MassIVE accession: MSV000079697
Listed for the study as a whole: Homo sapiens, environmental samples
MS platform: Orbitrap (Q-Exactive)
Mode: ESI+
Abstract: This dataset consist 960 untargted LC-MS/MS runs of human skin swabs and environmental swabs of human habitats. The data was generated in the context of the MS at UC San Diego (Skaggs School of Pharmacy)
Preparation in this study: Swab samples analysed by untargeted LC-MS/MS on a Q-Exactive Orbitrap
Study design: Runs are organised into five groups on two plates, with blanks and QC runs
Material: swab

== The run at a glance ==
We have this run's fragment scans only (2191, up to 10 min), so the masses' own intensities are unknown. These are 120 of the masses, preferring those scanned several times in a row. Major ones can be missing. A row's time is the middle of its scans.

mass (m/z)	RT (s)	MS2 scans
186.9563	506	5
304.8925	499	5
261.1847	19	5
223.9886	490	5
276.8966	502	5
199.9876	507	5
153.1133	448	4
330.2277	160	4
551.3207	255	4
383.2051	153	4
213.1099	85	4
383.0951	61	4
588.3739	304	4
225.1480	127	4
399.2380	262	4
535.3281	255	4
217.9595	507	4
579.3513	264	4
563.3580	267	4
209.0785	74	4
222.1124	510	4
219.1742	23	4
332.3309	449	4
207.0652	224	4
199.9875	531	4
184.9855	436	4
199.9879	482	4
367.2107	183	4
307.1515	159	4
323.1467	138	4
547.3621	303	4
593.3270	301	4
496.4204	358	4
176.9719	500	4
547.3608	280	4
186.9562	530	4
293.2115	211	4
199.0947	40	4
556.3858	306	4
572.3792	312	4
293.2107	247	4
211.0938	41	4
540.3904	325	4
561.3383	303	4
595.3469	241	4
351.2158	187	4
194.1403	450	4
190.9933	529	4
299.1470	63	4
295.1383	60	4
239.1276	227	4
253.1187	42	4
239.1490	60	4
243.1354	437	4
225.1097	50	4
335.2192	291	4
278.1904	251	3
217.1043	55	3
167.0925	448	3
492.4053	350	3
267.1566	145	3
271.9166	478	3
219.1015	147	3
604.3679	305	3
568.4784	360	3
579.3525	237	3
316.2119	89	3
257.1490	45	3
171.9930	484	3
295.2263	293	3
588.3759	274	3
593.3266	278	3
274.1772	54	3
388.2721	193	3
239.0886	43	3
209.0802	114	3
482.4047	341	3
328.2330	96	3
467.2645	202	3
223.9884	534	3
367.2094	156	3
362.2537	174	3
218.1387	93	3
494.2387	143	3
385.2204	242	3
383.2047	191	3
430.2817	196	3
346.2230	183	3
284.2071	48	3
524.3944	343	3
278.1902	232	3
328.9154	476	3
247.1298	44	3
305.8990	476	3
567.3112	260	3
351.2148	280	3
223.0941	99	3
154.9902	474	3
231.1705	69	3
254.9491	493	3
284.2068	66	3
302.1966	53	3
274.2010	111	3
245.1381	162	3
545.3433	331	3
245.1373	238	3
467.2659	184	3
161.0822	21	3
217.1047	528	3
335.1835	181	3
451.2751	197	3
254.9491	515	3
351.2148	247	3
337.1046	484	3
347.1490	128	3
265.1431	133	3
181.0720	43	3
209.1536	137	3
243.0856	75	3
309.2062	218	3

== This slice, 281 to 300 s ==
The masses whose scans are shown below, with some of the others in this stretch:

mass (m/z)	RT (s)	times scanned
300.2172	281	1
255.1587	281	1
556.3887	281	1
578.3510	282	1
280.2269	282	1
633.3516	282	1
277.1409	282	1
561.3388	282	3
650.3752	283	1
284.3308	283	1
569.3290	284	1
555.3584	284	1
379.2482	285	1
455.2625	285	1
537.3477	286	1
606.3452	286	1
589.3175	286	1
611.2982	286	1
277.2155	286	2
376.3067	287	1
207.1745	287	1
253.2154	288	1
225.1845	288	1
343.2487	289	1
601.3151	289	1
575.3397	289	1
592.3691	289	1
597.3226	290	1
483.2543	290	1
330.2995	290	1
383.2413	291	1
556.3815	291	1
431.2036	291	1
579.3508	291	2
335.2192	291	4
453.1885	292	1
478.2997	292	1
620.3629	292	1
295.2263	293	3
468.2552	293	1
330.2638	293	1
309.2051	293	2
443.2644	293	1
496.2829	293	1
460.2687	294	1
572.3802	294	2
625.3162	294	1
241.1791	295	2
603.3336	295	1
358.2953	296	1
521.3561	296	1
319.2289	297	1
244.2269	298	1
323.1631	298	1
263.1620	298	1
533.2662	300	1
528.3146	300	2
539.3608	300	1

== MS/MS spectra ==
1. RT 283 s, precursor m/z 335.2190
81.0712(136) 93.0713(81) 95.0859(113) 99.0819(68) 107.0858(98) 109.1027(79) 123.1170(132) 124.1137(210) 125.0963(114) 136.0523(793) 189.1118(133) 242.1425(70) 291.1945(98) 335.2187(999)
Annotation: Likely formula C18H32O4 ([M+Na]+, ion C18H32NaO4+). This scan alone may not settle the call.

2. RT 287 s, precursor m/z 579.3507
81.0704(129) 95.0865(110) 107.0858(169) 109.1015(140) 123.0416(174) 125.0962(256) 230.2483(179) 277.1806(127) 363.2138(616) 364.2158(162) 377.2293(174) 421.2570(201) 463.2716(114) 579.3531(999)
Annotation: Ion formula probably C30H52NaO9+. This ion alone may not settle the call.

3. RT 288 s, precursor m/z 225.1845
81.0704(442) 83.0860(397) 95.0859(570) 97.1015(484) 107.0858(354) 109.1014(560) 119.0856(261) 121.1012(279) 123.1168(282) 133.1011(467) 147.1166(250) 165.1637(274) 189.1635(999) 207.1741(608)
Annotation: Assigned product ions: 207.1741 C14H23O+, 189.1635 C14H21+, 109.1014 C8H13+, 97.1015 C7H13+, 95.0859 C7H11+, 81.0704 C6H9+. The ion is C14H25O2+.

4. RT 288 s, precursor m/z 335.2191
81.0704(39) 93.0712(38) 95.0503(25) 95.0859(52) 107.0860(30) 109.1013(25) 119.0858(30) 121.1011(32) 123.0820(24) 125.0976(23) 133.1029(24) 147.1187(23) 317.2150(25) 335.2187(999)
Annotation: The ion is C18H32NaO4+. This scan alone may not settle the call.

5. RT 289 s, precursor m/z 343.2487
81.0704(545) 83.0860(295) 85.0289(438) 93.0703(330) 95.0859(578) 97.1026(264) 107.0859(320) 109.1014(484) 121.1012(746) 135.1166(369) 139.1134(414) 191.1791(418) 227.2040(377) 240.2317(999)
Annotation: Ion formula probably C19H35O5+. This ion alone may not settle the call.

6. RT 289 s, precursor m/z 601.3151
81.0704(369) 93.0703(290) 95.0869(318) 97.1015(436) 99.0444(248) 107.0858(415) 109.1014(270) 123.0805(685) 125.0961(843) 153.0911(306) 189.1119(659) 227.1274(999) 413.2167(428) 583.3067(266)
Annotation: Ranked ion formulas (unconfirmed): C37H45O7+ 0.87. If right, neutral C37H44O7, [M+H]+. Under C37H45O7+: assigned product ions: 227.1274 C12H19O4+, 189.1119 C9H17O4+, 153.0911 C9H13O2+, 107.0858 C8H11+, 97.1015 C7H13+, 81.0704 C6H9+.

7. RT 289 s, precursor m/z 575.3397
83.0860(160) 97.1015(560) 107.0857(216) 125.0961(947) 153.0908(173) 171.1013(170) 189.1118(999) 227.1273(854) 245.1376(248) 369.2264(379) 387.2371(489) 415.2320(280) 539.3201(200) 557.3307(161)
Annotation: Precursor loses H2O to 557.3307, 2 H2O to 539.3201. Peaks explained: 227.1273 C12H19O4+, 189.1118 C9H17O4+. Ion formula probably C29H51O11+.

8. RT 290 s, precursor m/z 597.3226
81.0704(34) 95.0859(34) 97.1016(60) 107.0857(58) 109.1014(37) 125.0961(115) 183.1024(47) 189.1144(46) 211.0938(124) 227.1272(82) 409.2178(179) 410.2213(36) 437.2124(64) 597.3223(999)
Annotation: Assigned product ions: 227.1272 C12H19O4+, 211.0938 C9H16NaO4+. Ion formula probably C29H50NaO11+.

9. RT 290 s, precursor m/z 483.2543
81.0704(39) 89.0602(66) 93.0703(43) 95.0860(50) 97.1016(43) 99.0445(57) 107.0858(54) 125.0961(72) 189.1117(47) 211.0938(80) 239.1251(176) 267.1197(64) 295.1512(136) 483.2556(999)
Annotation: Assigned ions: 295.1512 C14H24NaO5+, 267.1197 C12H20NaO5+, 239.1251 C11H20NaO4+, 211.0938 C9H16NaO4+, 99.0445 C5H7O2+, 89.0602 C4H9O2+. Ion formula probably C23H40NaO9+.

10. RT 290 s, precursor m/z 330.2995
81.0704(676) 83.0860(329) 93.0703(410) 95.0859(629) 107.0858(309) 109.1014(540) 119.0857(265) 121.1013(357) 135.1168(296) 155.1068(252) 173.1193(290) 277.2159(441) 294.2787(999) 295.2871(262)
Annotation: Precursor loses 2 H2O to 294.2787. Fragment formulas: 294.2787 C19H36NO+, 95.0859 C7H11+, 81.0704 C6H9+. Ion formula probably C19H40NO3+.

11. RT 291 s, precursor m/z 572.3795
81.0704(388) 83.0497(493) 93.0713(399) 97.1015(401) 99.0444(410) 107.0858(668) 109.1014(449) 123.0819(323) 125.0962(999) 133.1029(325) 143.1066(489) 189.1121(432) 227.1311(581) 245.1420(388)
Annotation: Ion formula probably C30H54NO9+. The call may need more than this one scan.

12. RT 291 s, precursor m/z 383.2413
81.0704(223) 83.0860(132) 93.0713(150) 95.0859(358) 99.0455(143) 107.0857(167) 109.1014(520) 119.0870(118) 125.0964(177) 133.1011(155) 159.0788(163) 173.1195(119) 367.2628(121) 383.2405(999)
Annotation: Small ions: 133.1011 C10H13+, 109.1014 C8H13+, 107.0857 C8H11+, 95.0859 C7H11+, 81.0704 C6H9+.

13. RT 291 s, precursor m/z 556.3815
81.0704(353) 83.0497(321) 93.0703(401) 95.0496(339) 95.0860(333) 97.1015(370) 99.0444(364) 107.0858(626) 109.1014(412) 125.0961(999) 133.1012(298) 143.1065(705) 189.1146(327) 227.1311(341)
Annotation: Ion formula probably C30H54NO8+. This ion alone may not settle the call.

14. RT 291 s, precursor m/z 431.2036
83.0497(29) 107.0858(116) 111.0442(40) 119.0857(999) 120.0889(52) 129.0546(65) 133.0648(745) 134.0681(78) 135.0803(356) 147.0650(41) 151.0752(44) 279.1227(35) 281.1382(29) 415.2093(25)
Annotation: Small ions: 135.0803 C9H11O+, 129.0546 C6H9O3+, 119.0857 C9H11+, 107.0858 C8H11+. Ranked ion formulas (unconfirmed): C20H35N2O4S2+ 0.12.

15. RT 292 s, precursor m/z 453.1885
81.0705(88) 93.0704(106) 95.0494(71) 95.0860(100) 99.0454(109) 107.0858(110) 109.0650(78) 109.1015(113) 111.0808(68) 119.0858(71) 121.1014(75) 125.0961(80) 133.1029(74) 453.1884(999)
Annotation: Ion formula probably C24H30NaO7+. This ion alone may not settle the call.

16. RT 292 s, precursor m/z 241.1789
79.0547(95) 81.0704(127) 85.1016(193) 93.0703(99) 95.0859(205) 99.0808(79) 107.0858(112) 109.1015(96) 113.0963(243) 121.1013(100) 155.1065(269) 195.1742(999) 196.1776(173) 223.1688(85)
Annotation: Precursor loses CH2O2 to 195.1742. Assigned product ions: 195.1742 C13H23O+, 155.1065 C9H15O2+, 113.0963 C7H13O+, 95.0859 C7H11+, 85.1016 C6H13+, 81.0704 C6H9+. Likely formula C14H24O3 ([M+H]+, ion C14H25O3+).

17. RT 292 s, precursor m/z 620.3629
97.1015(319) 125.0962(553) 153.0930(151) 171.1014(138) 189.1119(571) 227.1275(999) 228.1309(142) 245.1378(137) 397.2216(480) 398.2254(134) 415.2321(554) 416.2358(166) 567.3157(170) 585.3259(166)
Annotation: Precursor loses H2O + NH3 to 585.3259. Assigned product ions: 227.1275 C12H19O4+, 189.1119 C9H17O4+. Ion formula probably C30H54NO12+.

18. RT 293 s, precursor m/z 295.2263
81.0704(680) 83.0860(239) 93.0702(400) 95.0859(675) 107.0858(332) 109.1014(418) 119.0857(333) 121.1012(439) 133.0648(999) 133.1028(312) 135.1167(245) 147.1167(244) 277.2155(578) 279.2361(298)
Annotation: Appears at about the same time as scan 1, and the two masses fit one molecule, C18H32O4, as [M+Na]+ there and [M+H-H2O]+ here. So this ion is probably C18H31O3+.

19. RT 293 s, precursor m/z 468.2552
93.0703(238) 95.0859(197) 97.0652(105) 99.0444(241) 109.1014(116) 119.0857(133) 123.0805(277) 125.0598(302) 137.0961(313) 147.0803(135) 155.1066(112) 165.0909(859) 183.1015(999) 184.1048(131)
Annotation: Small ions: 137.0961 C9H13O+, 125.0598 C7H9O2+, 99.0444 C5H7O2+, 95.0859 C7H11+, 93.0703 C7H9+. Ranked ion formulas (unconfirmed): C19H38N3O10+ 0.14.

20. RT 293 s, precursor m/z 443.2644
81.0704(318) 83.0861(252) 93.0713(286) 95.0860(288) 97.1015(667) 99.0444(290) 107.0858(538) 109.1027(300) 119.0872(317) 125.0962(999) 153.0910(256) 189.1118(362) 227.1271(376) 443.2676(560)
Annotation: Small ions: 107.0858 C8H11+, 99.0444 C5H7O2+, 97.1015 C7H13+, 95.0860 C7H11+, 81.0704 C6H9+. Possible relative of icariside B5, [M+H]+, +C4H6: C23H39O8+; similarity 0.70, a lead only.

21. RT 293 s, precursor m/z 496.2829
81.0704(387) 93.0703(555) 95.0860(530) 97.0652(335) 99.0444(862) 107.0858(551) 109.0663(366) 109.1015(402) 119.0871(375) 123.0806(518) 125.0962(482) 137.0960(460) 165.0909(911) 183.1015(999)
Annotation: Small ions: 137.0960 C9H13O+, 107.0858 C8H11+, 99.0444 C5H7O2+, 95.0860 C7H11+, 93.0703 C7H9+.

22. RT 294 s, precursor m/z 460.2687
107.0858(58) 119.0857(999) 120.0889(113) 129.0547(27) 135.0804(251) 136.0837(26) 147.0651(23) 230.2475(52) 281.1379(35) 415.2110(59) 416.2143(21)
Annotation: Ion formula probably C26H38NO6+. This scan alone may not settle the call.

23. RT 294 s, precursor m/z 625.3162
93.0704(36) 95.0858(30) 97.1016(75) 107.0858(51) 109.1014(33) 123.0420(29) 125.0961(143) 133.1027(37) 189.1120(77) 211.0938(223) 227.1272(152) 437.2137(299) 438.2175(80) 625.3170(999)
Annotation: Assigned ions: 437.2137 C21H34NaO8+, 227.1272 C12H19O4+, 211.0938 C9H16NaO4+. Ion formula probably C30H50NaO12+.

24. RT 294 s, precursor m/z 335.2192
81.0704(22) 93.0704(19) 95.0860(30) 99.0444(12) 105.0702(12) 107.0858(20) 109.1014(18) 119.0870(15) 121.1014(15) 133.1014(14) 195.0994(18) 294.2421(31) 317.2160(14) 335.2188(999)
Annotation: Fragment formulas: 95.0860 C7H11+, 81.0704 C6H9+. The ion is C18H32NaO4+.

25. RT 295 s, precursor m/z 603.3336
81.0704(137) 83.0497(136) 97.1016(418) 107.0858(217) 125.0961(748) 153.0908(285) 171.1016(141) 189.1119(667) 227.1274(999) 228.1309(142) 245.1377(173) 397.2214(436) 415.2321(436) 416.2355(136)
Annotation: Small ions: 171.1016 C9H15O3+, 107.0858 C8H11+, 97.1016 C7H13+, 83.0497 C5H7O+, 81.0704 C6H9+.

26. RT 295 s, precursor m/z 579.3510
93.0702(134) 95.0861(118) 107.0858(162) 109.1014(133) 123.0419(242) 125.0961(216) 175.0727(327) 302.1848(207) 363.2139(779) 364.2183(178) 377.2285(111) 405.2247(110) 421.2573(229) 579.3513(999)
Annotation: Ion formula probably C30H52NaO9+. This ion alone may not settle the call.

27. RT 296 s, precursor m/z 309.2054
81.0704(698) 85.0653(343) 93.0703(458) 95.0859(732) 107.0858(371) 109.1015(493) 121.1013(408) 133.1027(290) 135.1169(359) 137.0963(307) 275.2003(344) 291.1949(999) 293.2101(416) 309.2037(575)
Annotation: Assigned ions: 291.1949 C18H27O3+, 109.1015 C8H13+, 95.0859 C7H11+, 81.0704 C6H9+. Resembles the [M+H-2H2O]+ spectrum of FA 18:2;O3 (m/z 293.2111); the precursor differs by +O. Ion formula C18H29O4+. Suggests an extra oxygen (hydroxylated or oxidized form). The link is tentative.

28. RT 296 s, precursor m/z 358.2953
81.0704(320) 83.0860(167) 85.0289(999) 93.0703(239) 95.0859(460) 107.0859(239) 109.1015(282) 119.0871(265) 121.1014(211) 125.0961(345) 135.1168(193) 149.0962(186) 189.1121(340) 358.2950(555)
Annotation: Fragments: 189.1121 C9H17O4+, 109.1015 C8H13+, 107.0859 C8H11+, 95.0859 C7H11+, 85.0289 C4H5O2+, 81.0704 C6H9+. The ion is C20H40NO4+.

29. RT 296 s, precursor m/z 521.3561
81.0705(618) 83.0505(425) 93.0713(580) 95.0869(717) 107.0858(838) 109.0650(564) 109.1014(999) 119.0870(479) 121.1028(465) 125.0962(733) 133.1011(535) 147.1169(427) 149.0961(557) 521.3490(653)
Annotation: Small ions: 149.0961 C10H13O+, 109.1014 C8H13+, 109.0650 C7H9O+, 107.0858 C8H11+, 81.0705 C6H9+.

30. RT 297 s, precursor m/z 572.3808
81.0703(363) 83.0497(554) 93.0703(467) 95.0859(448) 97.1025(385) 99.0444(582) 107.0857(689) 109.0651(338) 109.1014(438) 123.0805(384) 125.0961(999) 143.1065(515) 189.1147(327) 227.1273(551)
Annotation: Ion formula probably C30H54NO9+. The call may need more than this one scan.

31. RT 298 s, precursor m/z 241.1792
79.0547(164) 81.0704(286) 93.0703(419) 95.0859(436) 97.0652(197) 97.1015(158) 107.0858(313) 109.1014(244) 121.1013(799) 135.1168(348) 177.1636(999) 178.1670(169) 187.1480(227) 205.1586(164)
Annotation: Peaks explained: 177.1636 C13H21+, 95.0859 C7H11+. The ion is C14H25O3+.

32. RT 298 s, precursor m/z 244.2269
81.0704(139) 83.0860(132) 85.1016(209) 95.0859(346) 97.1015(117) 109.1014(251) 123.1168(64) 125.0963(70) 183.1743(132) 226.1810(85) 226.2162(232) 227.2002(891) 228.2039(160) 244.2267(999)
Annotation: Precursor loses NH3 to 227.2002, H2O to 226.2162. Fragment formulas: 227.2002 C14H27O2+, 226.2162 C14H28NO+, 109.1014 C8H13+, 95.0859 C7H11+. [M+H]+ of C14H29NO2; a weak lead is N-lauroylethanolamine, CCCCCCCCCCCC(=O)NCCO or something close to it.

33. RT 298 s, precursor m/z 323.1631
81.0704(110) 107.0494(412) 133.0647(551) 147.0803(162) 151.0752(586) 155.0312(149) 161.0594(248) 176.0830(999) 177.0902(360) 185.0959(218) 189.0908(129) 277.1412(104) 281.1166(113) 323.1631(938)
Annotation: Precursor loses C3H6 to 281.1166. Small ions: 107.0494 C7H7O+, 81.0704 C6H9+. Ranked ion formulas (unconfirmed): C21H23O3+ 0.36.

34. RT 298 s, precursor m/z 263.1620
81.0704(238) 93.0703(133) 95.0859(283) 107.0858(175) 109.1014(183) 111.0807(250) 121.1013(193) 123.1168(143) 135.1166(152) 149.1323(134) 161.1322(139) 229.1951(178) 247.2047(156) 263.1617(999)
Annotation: Comes out with scan 16, and together they fit one molecule, C14H24O3, as [M+H]+ there and [M+Na]+ here. The ion is then C14H24NaO3+.

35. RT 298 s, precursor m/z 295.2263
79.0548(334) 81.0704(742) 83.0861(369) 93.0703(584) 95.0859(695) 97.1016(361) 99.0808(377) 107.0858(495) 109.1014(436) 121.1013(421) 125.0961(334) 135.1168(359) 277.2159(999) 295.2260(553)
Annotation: This mass peaks at the same time as that of scan 1, and together they fit one molecule, C18H32O4, as [M+Na]+ there and [M+H-H2O]+ here. So this ion is probably C18H31O3+.

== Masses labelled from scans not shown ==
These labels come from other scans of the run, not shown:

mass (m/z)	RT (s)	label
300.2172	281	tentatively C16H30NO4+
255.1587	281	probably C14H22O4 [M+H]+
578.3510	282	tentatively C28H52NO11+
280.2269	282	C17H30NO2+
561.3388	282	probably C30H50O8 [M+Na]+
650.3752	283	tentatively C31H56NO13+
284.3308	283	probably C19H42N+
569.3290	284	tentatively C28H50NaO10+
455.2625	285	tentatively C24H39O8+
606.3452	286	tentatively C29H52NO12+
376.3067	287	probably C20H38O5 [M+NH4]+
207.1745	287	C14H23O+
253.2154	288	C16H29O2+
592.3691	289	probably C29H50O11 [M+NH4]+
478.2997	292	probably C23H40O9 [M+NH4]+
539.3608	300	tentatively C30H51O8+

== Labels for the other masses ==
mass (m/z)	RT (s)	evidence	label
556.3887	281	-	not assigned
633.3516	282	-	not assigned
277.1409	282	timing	probably [M+Na]+ of the molecule that gives 255.1587 (C14H22O4)
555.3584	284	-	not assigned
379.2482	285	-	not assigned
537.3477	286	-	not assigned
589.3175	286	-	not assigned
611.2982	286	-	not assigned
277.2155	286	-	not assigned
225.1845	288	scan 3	C14H25O2+
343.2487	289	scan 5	tentatively C19H35O5+
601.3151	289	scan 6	not assigned
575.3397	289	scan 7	tentatively C29H51O11+
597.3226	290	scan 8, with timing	probably [M+Na]+ of the molecule that gives 592.3691 (C29H50O11)
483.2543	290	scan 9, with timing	probably [M+Na]+ of the molecule that gives 478.2997 (C23H40O9)
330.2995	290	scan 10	tentatively C19H40NO3+
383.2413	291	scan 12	not assigned
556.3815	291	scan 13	tentatively C30H54NO8+
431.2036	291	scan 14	not assigned
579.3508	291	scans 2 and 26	tentatively C30H52NaO9+
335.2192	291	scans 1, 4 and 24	probably C18H32O4 [M+Na]+
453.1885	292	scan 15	tentatively C24H30NaO7+
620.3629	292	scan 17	tentatively C30H54NO12+
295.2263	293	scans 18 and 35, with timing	probably [M+H-H2O]+ of the molecule that gives 335.2192 (C18H32O4)
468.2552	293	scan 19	not assigned
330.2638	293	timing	probably [M+NH4]+ of the molecule that gives 335.2192 (C18H32O4)
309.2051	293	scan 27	C18H29O4+
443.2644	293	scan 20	not assigned
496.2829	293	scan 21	not assigned
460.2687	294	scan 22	tentatively C26H38NO6+
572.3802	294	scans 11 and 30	tentatively C30H54NO9+
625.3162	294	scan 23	tentatively C30H50NaO12+
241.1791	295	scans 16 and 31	probably C14H24O3 [M+H]+
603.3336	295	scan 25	not assigned
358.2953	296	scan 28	C20H40NO4+
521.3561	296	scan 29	not assigned
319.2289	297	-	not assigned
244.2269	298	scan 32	tentatively N-lauroylethanolamine or an isomer, C14H29NO2 [M+H]+
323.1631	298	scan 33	not assigned
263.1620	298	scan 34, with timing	probably [M+Na]+ of the molecule that gives 241.1791 (C14H24O3)
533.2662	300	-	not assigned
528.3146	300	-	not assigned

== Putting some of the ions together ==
- At 281 s, 2 masses probably come from one molecule, C14H22O4: 255.1587 [M+H]+ and 277.1409 [M+Na]+.
- At 289 s, 2 masses probably come from one molecule, C29H50O11: 592.3691 [M+NH4]+ and 597.3226 [M+Na]+.
- At 291 s, 3 masses probably come from one molecule, C18H32O4: 335.2192 [M+Na]+, 330.2638 [M+NH4]+ and 295.2263 [M+H-H2O]+.
- At 292 s, 2 masses probably come from one molecule, C23H40O9: 478.2997 [M+NH4]+ and 483.2543 [M+Na]+.
- At 295 s, 2 masses probably come from one molecule, C14H24O3: 241.1791 [M+H]+ and 263.1620 [M+Na]+.